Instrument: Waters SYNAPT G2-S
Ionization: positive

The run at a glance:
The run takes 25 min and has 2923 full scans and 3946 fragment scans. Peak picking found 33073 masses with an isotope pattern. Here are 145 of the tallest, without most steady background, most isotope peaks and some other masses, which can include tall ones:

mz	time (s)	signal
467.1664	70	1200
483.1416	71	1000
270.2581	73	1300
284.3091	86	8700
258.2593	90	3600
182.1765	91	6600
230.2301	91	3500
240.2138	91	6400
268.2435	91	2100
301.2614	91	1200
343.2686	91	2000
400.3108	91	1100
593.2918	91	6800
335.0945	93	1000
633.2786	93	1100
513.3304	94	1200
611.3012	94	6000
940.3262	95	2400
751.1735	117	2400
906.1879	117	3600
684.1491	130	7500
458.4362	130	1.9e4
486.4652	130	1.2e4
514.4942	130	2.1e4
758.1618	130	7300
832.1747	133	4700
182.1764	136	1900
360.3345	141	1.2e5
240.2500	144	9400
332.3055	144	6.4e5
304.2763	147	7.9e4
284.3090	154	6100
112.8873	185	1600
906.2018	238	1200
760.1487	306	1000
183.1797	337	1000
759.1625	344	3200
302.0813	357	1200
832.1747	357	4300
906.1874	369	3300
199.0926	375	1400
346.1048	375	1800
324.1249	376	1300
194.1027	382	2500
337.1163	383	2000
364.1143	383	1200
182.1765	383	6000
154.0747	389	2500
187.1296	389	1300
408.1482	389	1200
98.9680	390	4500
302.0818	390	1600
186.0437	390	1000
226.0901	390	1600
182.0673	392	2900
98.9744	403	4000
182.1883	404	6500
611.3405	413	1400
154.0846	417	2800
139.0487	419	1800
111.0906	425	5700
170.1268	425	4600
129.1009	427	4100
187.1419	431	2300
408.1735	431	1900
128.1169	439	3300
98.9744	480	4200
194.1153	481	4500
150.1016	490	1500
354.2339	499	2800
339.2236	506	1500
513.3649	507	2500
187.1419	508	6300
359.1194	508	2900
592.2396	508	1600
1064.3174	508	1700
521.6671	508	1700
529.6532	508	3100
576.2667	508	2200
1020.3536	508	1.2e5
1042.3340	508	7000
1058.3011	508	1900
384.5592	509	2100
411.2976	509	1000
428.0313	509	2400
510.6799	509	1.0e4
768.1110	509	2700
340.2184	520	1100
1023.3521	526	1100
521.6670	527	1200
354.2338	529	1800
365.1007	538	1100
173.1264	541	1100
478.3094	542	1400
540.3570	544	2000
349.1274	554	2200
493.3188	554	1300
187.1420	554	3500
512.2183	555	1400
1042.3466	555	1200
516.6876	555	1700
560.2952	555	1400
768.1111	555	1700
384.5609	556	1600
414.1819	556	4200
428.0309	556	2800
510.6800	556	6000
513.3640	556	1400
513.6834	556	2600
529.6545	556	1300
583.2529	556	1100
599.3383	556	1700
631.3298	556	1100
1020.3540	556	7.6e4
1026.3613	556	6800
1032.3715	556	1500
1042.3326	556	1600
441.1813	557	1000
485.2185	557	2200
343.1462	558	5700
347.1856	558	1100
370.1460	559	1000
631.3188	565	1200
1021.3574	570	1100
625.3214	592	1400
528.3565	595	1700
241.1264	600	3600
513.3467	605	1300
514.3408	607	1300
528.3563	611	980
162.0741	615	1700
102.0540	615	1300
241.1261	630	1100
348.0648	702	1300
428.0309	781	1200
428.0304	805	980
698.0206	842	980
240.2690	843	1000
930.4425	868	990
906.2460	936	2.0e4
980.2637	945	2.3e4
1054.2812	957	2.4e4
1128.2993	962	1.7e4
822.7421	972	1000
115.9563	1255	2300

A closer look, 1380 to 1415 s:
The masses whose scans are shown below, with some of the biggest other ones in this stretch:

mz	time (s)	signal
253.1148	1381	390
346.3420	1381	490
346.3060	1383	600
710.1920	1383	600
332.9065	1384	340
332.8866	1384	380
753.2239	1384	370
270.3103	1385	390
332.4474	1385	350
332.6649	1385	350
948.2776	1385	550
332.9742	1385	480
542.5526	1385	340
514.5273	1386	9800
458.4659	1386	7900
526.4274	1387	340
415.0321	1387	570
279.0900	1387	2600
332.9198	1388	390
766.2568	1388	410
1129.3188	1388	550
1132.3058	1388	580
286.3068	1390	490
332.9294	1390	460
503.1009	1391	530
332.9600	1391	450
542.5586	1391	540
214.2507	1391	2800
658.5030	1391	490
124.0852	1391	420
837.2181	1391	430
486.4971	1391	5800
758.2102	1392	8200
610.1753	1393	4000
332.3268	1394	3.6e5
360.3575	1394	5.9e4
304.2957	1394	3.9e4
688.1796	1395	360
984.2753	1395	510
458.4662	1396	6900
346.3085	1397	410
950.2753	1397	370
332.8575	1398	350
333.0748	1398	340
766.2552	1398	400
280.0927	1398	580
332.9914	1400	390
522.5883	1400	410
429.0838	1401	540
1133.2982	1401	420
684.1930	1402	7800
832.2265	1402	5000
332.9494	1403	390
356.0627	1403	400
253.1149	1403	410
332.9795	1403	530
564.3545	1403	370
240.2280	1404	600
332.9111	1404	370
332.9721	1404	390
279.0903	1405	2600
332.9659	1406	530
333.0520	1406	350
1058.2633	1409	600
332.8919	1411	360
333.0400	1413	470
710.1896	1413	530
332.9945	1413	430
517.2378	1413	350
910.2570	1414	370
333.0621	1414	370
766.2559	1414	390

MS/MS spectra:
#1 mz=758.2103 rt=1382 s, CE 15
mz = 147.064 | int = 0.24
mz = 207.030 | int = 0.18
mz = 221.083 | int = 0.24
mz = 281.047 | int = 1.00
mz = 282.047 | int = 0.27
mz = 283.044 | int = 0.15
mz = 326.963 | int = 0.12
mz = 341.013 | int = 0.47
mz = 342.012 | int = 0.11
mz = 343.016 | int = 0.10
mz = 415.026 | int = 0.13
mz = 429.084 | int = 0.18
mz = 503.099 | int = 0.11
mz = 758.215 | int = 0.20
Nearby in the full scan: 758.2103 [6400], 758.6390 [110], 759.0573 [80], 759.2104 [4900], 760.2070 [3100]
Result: Likely siloxane background ion.

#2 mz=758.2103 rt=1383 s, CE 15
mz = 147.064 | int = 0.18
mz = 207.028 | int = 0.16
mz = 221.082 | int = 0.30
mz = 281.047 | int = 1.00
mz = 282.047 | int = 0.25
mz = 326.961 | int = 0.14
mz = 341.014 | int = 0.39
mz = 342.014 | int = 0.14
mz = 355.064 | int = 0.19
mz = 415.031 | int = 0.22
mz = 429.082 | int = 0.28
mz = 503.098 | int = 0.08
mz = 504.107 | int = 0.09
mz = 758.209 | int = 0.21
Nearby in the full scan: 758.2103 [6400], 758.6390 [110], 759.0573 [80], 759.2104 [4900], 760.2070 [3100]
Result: Likely siloxane background ion. This scan alone may not settle the call.

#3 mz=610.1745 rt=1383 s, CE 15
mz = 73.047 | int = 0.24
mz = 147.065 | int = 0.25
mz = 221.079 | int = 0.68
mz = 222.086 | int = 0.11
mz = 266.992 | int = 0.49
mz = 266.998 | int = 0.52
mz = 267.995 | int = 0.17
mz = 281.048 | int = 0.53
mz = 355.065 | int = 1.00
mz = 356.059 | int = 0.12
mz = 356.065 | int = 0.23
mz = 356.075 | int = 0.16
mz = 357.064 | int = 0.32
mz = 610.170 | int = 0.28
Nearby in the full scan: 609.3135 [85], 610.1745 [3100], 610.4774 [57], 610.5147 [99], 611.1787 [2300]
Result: Likely siloxane background ion. This scan alone may not settle the call.

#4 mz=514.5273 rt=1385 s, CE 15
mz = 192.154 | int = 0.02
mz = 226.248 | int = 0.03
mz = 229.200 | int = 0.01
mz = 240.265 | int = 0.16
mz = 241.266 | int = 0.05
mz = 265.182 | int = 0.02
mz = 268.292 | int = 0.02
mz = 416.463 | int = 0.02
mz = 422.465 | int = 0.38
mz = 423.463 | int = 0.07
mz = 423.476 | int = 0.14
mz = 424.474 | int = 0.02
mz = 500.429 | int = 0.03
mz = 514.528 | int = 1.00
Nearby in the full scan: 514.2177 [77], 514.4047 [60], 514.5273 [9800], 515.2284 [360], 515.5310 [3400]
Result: Tentative composition C36H68N+. This scan alone may not settle the call.

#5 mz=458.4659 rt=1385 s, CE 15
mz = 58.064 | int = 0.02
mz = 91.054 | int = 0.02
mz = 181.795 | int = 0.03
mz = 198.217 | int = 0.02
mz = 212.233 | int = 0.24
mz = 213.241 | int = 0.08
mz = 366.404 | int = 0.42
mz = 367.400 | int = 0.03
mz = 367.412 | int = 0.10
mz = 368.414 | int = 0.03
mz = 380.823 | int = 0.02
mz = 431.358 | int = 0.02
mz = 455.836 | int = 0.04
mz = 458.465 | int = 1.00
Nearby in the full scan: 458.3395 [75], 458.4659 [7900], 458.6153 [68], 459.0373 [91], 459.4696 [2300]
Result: [M]+ of C32H60N; a weak lead is benzyl-didodecyl-methylazanium, CCCCCCCCCCCC[N+](C)(CCCCCCCCCCCC)Cc1ccccc1 or something close to it. Likely class: Benzene and substituted derivatives. This scan alone may not settle the call.
Peak assignments:
  58.064: C3H8N+
  366.404: C25H52N+ (loss of C7H8)

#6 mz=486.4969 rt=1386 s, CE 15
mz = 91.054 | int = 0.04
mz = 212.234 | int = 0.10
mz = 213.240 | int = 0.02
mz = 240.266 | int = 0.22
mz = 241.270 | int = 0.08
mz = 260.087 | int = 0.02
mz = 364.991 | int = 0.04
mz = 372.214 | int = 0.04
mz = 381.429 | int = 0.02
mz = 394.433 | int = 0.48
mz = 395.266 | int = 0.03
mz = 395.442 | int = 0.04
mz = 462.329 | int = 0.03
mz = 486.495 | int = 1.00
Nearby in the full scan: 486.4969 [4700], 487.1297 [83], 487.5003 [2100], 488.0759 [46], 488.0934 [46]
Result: Tentative composition C34H64N+. This scan alone may not settle the call.

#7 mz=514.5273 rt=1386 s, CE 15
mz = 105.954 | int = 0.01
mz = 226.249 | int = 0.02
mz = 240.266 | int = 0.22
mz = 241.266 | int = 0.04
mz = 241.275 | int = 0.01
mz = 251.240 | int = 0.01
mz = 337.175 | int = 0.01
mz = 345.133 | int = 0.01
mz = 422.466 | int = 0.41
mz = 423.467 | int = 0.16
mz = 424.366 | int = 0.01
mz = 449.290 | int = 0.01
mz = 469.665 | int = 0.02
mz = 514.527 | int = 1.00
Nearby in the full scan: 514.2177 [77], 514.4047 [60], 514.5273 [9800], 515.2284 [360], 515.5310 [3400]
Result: Ion C36H68N+, likely [M]+ of C36H68N; structure open. This scan alone may not settle the call.
Possible structures for C36H68N [M]+ (probability):
  benzyl-methyl-di(tetradecyl)azanium, CCCCCCCCCCCCCC[N+](C)(CCCCCCCCCCCCCC)Cc1ccccc1 (26%)
  CCCCCCCCCCCCCCC[N+](C)(CCCCCCCCCCCCC)Cc1ccccc1 (in silico) (4%)
  none of these (70%)
Peak assignments:
  240.266: C16H34N+
  422.466: C29H60N+ (loss of C7H8)
  514.527: C36H68N+ (precursor)

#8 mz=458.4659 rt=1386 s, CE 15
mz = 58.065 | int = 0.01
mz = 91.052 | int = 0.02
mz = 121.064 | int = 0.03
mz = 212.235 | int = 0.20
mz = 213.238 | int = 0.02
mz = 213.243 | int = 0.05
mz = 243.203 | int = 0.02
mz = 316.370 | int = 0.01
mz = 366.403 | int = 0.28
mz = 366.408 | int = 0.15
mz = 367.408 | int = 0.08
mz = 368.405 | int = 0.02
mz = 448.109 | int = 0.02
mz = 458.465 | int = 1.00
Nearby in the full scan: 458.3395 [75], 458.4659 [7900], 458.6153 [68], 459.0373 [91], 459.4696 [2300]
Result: Tentative composition C32H60N+. This scan alone may not settle the call.
Peak assignments:
  58.065: C3H8N+
  91.052: C7H7+
  212.235: C14H30N+
  366.408: C25H52N+ (loss of C7H8)
  458.465: C32H60N+ (precursor)

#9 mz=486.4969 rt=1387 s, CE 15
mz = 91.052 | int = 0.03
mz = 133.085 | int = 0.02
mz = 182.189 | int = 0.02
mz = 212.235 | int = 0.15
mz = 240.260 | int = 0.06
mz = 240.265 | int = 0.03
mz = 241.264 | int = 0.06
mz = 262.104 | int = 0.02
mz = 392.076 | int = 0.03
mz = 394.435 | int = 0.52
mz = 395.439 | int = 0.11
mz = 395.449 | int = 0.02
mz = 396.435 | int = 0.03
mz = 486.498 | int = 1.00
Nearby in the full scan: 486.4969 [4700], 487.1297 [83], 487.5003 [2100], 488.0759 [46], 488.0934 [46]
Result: Ion C34H64N+, likely [M]+ of C34H64N; structure open. This scan alone may not settle the call.
Possible structures for C34H64N [M]+ (probability):
  benzyl-methyl-di(tridecyl)azanium, CCCCCCCCCCCCC[N+](C)(CCCCCCCCCCCCC)Cc1ccccc1 (16%)
  CCCCCCCCCCCCCC[N+](C)(CCCCCCCCCCCC)Cc1ccccc1 (in silico) (12%)
  none of these (72%)
Peak assignments:
  91.052: C7H7+
  182.189: C12H24N+
  212.235: C14H30N+
  240.265: C16H34N+
  394.435: C27H56N+ (loss of C7H8)
  486.498: C34H64N+ (precursor)

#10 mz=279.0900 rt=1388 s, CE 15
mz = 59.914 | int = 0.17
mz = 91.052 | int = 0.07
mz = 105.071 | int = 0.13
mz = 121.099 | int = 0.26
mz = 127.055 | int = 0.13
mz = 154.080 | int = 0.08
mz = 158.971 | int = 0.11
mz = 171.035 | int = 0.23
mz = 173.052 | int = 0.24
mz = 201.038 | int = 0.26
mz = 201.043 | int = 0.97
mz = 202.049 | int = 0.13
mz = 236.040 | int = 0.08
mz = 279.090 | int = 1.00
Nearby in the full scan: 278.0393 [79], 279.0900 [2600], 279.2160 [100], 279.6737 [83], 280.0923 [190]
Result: Tentative composition C18H16OP+. Much of the strong signal is not assigned to this ion.

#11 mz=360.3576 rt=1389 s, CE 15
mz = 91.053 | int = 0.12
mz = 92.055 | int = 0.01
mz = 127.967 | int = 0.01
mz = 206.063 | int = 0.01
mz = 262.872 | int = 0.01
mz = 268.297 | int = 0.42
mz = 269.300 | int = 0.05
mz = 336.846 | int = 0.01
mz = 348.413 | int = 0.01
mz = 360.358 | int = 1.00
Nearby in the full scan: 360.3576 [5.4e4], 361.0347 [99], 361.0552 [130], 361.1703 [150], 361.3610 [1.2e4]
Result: [M]+ of C25H46N; probably Cetalkonium, CCCCCCCCCCCCCCCC[N+](C)(C)Cc1ccccc1 or a near isomer. Likely class: Benzene and substituted derivatives.
Peak assignments:
  91.053: C7H7+
  268.297: C18H38N+ (loss of C7H8)
  360.358: C25H46N+ (precursor)

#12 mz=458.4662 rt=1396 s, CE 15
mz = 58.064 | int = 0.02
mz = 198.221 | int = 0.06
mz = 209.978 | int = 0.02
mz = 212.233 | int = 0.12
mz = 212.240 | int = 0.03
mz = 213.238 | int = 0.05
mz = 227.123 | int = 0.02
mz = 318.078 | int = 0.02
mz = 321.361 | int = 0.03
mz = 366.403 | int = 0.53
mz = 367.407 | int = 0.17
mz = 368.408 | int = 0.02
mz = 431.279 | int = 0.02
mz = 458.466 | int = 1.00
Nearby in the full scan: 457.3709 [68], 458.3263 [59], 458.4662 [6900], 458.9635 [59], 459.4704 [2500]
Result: Tentative composition C32H60N+. This scan alone may not settle the call.

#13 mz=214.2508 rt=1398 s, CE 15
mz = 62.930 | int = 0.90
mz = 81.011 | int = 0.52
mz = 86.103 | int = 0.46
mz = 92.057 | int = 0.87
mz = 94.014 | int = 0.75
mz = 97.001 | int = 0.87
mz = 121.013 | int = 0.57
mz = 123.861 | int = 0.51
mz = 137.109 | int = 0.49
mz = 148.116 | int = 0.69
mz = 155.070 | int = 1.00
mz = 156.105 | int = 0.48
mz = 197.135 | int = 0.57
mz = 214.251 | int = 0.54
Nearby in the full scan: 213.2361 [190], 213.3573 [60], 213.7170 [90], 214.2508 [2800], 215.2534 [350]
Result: No confident formula. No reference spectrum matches.

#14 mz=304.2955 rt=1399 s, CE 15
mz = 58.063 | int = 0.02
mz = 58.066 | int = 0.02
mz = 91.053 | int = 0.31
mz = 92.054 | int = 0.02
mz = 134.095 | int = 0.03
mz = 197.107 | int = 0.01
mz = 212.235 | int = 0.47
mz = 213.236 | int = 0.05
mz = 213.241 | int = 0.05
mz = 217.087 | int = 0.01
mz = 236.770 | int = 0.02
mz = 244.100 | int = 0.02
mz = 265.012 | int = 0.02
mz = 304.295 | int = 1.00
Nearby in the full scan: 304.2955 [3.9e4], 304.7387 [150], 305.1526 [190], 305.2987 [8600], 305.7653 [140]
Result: [M]+ of C21H38N; probably Benzododecinium, CCCCCCCCCCCC[N+](C)(C)Cc1ccccc1 or a near isomer. This scan alone may not settle the call.
Peak assignments:
  91.053: C7H7+
  134.095: C9H12N+ (loss of C12H26)
  212.235: C14H30N+ (loss of C7H8)
  304.295: C21H38N+ (precursor)

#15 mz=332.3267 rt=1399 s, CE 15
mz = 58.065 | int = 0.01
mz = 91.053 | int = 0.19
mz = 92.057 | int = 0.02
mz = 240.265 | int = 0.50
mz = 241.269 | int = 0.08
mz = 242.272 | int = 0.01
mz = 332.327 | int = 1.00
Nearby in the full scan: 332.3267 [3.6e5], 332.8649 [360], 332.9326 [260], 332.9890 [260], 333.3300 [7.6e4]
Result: [M]+ of C23H42N; probably Benzyl-dimethyl-tetradecylammonium, CCCCCCCCCCCCCC[N+](C)(C)Cc1ccccc1 or a near isomer. Likely class: Benzene and substituted derivatives. This scan alone may not settle the call.
Peak assignments:
  91.053: C7H7+
  240.265: C16H34N+ (loss of C7H8)
  332.327: C23H42N+ (precursor)

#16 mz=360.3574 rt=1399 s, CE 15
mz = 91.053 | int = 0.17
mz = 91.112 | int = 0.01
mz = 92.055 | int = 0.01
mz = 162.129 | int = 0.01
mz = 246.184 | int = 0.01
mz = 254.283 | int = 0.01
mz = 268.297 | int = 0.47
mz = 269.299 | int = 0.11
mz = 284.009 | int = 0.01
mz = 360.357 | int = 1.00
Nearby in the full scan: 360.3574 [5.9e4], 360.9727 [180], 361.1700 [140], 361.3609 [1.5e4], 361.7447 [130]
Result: [M]+ of C25H46N; probably Cetalkonium, CCCCCCCCCCCCCCCC[N+](C)(C)Cc1ccccc1 or a near isomer. Likely class: Benzene and substituted derivatives.
Peak assignments:
  91.053: C7H7+
  268.297: C18H38N+ (loss of C7H8)
  360.357: C25H46N+ (precursor)

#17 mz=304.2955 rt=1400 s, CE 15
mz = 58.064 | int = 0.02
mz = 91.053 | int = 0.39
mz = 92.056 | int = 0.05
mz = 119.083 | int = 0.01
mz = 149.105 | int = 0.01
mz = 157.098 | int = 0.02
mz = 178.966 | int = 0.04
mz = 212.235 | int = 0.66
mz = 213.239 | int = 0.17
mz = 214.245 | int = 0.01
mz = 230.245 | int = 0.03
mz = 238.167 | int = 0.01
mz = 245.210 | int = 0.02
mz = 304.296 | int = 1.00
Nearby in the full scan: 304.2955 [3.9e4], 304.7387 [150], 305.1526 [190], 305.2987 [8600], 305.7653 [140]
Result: [M]+ of C21H38N; probably Benzododecinium, CCCCCCCCCCCC[N+](C)(C)Cc1ccccc1 or a near isomer. This scan alone may not settle the call.
Peak assignments:
  91.053: C7H7+
  212.235: C14H30N+ (loss of C7H8)
  304.296: C21H38N+ (precursor)

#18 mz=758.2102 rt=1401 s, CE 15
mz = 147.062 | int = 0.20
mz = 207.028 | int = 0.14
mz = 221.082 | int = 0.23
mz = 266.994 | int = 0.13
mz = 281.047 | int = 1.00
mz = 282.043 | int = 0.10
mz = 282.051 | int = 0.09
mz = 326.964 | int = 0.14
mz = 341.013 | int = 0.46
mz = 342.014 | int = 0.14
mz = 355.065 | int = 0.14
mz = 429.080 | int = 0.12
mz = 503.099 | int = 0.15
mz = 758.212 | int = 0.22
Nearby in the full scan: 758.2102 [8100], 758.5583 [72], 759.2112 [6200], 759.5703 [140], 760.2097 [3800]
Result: Likely siloxane background ion.

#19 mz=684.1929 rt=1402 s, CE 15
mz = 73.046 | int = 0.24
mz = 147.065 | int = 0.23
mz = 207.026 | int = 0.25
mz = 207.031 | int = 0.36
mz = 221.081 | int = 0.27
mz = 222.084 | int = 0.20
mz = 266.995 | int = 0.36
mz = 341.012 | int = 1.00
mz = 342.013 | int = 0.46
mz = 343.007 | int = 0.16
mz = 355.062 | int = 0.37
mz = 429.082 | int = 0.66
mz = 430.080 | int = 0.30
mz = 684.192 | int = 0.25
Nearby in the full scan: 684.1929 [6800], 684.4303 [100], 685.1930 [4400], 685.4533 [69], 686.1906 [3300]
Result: Likely siloxane background ion. This scan alone may not settle the call.

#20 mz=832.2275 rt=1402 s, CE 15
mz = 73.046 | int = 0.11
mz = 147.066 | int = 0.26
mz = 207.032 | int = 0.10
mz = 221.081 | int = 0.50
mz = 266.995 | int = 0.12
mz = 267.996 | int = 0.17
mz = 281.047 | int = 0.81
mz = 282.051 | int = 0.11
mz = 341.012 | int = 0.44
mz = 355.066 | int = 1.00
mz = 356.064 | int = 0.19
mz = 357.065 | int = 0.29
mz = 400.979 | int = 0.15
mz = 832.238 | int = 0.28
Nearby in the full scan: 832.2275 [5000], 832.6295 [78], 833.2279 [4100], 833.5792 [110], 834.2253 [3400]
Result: Likely siloxane background ion.

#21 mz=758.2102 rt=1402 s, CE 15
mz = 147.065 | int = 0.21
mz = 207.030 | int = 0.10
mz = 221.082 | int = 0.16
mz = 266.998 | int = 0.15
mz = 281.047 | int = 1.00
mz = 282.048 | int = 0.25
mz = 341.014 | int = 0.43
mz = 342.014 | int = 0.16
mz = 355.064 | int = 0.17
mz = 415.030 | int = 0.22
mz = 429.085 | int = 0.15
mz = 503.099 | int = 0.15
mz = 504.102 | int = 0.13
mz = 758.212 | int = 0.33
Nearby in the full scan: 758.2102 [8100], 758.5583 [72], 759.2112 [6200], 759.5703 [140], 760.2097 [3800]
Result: Likely siloxane background ion. This scan alone may not settle the call.

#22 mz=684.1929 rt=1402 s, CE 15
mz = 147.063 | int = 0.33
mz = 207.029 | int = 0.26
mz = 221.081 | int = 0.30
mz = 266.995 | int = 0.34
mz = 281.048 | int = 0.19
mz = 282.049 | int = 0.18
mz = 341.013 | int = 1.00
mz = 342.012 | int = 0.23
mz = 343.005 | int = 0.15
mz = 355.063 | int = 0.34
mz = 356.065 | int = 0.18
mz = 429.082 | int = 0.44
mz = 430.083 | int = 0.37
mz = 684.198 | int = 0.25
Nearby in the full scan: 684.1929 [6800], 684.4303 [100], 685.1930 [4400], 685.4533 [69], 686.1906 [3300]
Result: Likely siloxane background ion. This scan alone may not settle the call.

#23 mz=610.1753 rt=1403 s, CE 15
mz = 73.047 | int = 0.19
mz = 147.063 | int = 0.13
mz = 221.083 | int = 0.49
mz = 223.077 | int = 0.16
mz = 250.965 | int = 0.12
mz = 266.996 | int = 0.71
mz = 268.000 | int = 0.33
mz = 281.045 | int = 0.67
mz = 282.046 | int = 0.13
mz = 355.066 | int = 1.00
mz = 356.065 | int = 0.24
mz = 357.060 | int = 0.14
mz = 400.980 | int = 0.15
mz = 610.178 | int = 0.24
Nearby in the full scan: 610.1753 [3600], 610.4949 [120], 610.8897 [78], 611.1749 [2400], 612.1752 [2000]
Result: Likely siloxane background ion. This scan alone may not settle the call.

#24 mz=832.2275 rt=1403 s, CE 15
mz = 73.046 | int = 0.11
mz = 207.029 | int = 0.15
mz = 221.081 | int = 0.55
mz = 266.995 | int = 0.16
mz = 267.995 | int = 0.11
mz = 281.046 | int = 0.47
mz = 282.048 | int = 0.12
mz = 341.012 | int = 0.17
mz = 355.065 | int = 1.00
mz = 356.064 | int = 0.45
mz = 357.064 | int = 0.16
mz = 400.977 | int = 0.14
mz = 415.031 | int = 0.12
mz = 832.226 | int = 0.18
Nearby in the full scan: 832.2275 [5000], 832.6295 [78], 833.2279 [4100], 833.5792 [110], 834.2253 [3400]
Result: Likely siloxane background ion.

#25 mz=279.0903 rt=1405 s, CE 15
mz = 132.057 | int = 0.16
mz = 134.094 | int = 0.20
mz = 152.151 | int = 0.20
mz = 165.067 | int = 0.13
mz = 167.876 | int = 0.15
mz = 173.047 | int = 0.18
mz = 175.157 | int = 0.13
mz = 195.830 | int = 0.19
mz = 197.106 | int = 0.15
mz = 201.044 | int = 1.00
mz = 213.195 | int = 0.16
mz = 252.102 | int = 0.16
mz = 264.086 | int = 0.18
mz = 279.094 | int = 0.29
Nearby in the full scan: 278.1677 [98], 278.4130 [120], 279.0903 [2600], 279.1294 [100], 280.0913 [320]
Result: [M+H]+ of C18H15OP; best candidate, uncertain: Triphenylphosphine oxide, O=P(c1ccccc1)(c1ccccc1)c1ccccc1.

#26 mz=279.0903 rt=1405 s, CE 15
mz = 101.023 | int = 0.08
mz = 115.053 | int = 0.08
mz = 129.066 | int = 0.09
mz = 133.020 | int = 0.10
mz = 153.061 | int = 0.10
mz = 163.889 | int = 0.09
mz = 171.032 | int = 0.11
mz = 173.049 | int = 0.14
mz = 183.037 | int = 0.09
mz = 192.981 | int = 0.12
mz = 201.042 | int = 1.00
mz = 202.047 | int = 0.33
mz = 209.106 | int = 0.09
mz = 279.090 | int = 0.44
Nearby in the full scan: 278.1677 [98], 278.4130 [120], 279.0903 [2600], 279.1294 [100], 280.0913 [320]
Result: Tentative composition C18H16OP+. Much of the strong signal is not assigned to this ion.

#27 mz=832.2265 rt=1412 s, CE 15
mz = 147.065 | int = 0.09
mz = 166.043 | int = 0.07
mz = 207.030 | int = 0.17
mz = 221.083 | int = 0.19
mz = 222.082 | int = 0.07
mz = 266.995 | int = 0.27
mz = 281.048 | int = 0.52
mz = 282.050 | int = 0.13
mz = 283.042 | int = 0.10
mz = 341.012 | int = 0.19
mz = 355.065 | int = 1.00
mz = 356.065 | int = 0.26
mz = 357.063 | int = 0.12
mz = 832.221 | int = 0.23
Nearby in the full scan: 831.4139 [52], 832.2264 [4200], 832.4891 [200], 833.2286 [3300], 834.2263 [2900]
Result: Likely siloxane background ion.

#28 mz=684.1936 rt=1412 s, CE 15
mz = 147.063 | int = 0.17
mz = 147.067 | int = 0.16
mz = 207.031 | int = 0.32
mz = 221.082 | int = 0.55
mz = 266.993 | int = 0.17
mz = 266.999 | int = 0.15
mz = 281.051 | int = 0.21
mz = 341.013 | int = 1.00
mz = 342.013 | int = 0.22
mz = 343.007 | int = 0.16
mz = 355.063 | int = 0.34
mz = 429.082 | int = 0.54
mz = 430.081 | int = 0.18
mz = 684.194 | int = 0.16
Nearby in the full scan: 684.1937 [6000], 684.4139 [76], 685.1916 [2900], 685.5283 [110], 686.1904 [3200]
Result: Likely siloxane background ion. This scan alone may not settle the call.

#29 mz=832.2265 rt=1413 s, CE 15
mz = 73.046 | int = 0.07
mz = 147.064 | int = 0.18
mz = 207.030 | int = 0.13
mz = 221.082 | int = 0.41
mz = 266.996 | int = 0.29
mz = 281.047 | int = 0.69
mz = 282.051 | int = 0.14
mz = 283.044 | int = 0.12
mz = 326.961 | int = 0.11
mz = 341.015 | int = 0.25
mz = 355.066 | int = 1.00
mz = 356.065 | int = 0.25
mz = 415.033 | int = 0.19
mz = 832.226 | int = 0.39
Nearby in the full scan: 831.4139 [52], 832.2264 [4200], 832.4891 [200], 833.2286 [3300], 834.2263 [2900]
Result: Likely siloxane background ion.

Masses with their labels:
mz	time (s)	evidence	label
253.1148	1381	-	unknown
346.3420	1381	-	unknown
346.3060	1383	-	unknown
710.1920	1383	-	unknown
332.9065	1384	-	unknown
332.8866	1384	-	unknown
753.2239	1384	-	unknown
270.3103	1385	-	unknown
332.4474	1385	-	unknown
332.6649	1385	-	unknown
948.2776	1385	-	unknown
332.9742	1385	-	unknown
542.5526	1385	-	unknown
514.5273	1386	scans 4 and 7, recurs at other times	probably C36H68N [M]+ (perhaps background, or a peak's tail)
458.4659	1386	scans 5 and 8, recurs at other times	tentatively benzyl-didodecyl-methylazanium or an isomer, C32H60N [M]+, usually a lab contaminant (perhaps background, or a peak's tail)
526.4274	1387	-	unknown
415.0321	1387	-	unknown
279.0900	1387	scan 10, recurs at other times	tentatively C18H16OP+ (the spectrum may be mixed) (perhaps background, or a peak's tail)
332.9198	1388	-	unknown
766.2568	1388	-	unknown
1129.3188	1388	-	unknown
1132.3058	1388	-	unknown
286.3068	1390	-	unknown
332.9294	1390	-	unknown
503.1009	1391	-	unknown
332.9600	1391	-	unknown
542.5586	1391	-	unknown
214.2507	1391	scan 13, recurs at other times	unknown (perhaps background, or a peak's tail)
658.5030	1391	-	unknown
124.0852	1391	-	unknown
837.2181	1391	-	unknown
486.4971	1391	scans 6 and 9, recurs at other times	probably C34H64N [M]+ (perhaps background, or a peak's tail)
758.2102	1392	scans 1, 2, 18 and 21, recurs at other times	probably a siloxane background ion (perhaps background, or a peak's tail)
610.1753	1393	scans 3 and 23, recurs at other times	probably a siloxane background ion (perhaps background, or a peak's tail)
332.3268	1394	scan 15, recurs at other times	likely Benzyl-dimethyl-tetradecylammonium or an isomer, C23H42N [M]+, usually a lab contaminant (perhaps background, or a peak's tail)
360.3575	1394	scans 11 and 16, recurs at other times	likely Cetalkonium or an isomer, C25H46N [M]+, usually a lab contaminant (perhaps background, or a peak's tail)
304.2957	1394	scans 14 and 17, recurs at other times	likely Benzododecinium or an isomer, C21H38N [M]+, usually a lab contaminant (perhaps background, or a peak's tail)
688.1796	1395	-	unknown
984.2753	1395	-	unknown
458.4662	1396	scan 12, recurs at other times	tentatively C32H60N+ (perhaps background, or a peak's tail)
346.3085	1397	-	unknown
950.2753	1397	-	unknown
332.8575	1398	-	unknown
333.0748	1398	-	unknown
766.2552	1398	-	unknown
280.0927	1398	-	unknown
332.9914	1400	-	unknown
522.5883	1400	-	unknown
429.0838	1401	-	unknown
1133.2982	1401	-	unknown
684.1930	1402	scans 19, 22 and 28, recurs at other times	probably a siloxane background ion (perhaps background, or a peak's tail)
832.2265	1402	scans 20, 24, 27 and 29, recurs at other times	probably a siloxane background ion (perhaps background, or a peak's tail)
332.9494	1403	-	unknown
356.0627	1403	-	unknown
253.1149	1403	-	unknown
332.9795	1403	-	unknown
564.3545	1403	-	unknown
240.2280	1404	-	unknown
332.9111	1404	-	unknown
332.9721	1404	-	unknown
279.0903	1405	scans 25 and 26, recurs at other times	tentatively Triphenylphosphine oxide, C18H15OP [M+H]+, usually a lab contaminant (perhaps background, or a peak's tail)
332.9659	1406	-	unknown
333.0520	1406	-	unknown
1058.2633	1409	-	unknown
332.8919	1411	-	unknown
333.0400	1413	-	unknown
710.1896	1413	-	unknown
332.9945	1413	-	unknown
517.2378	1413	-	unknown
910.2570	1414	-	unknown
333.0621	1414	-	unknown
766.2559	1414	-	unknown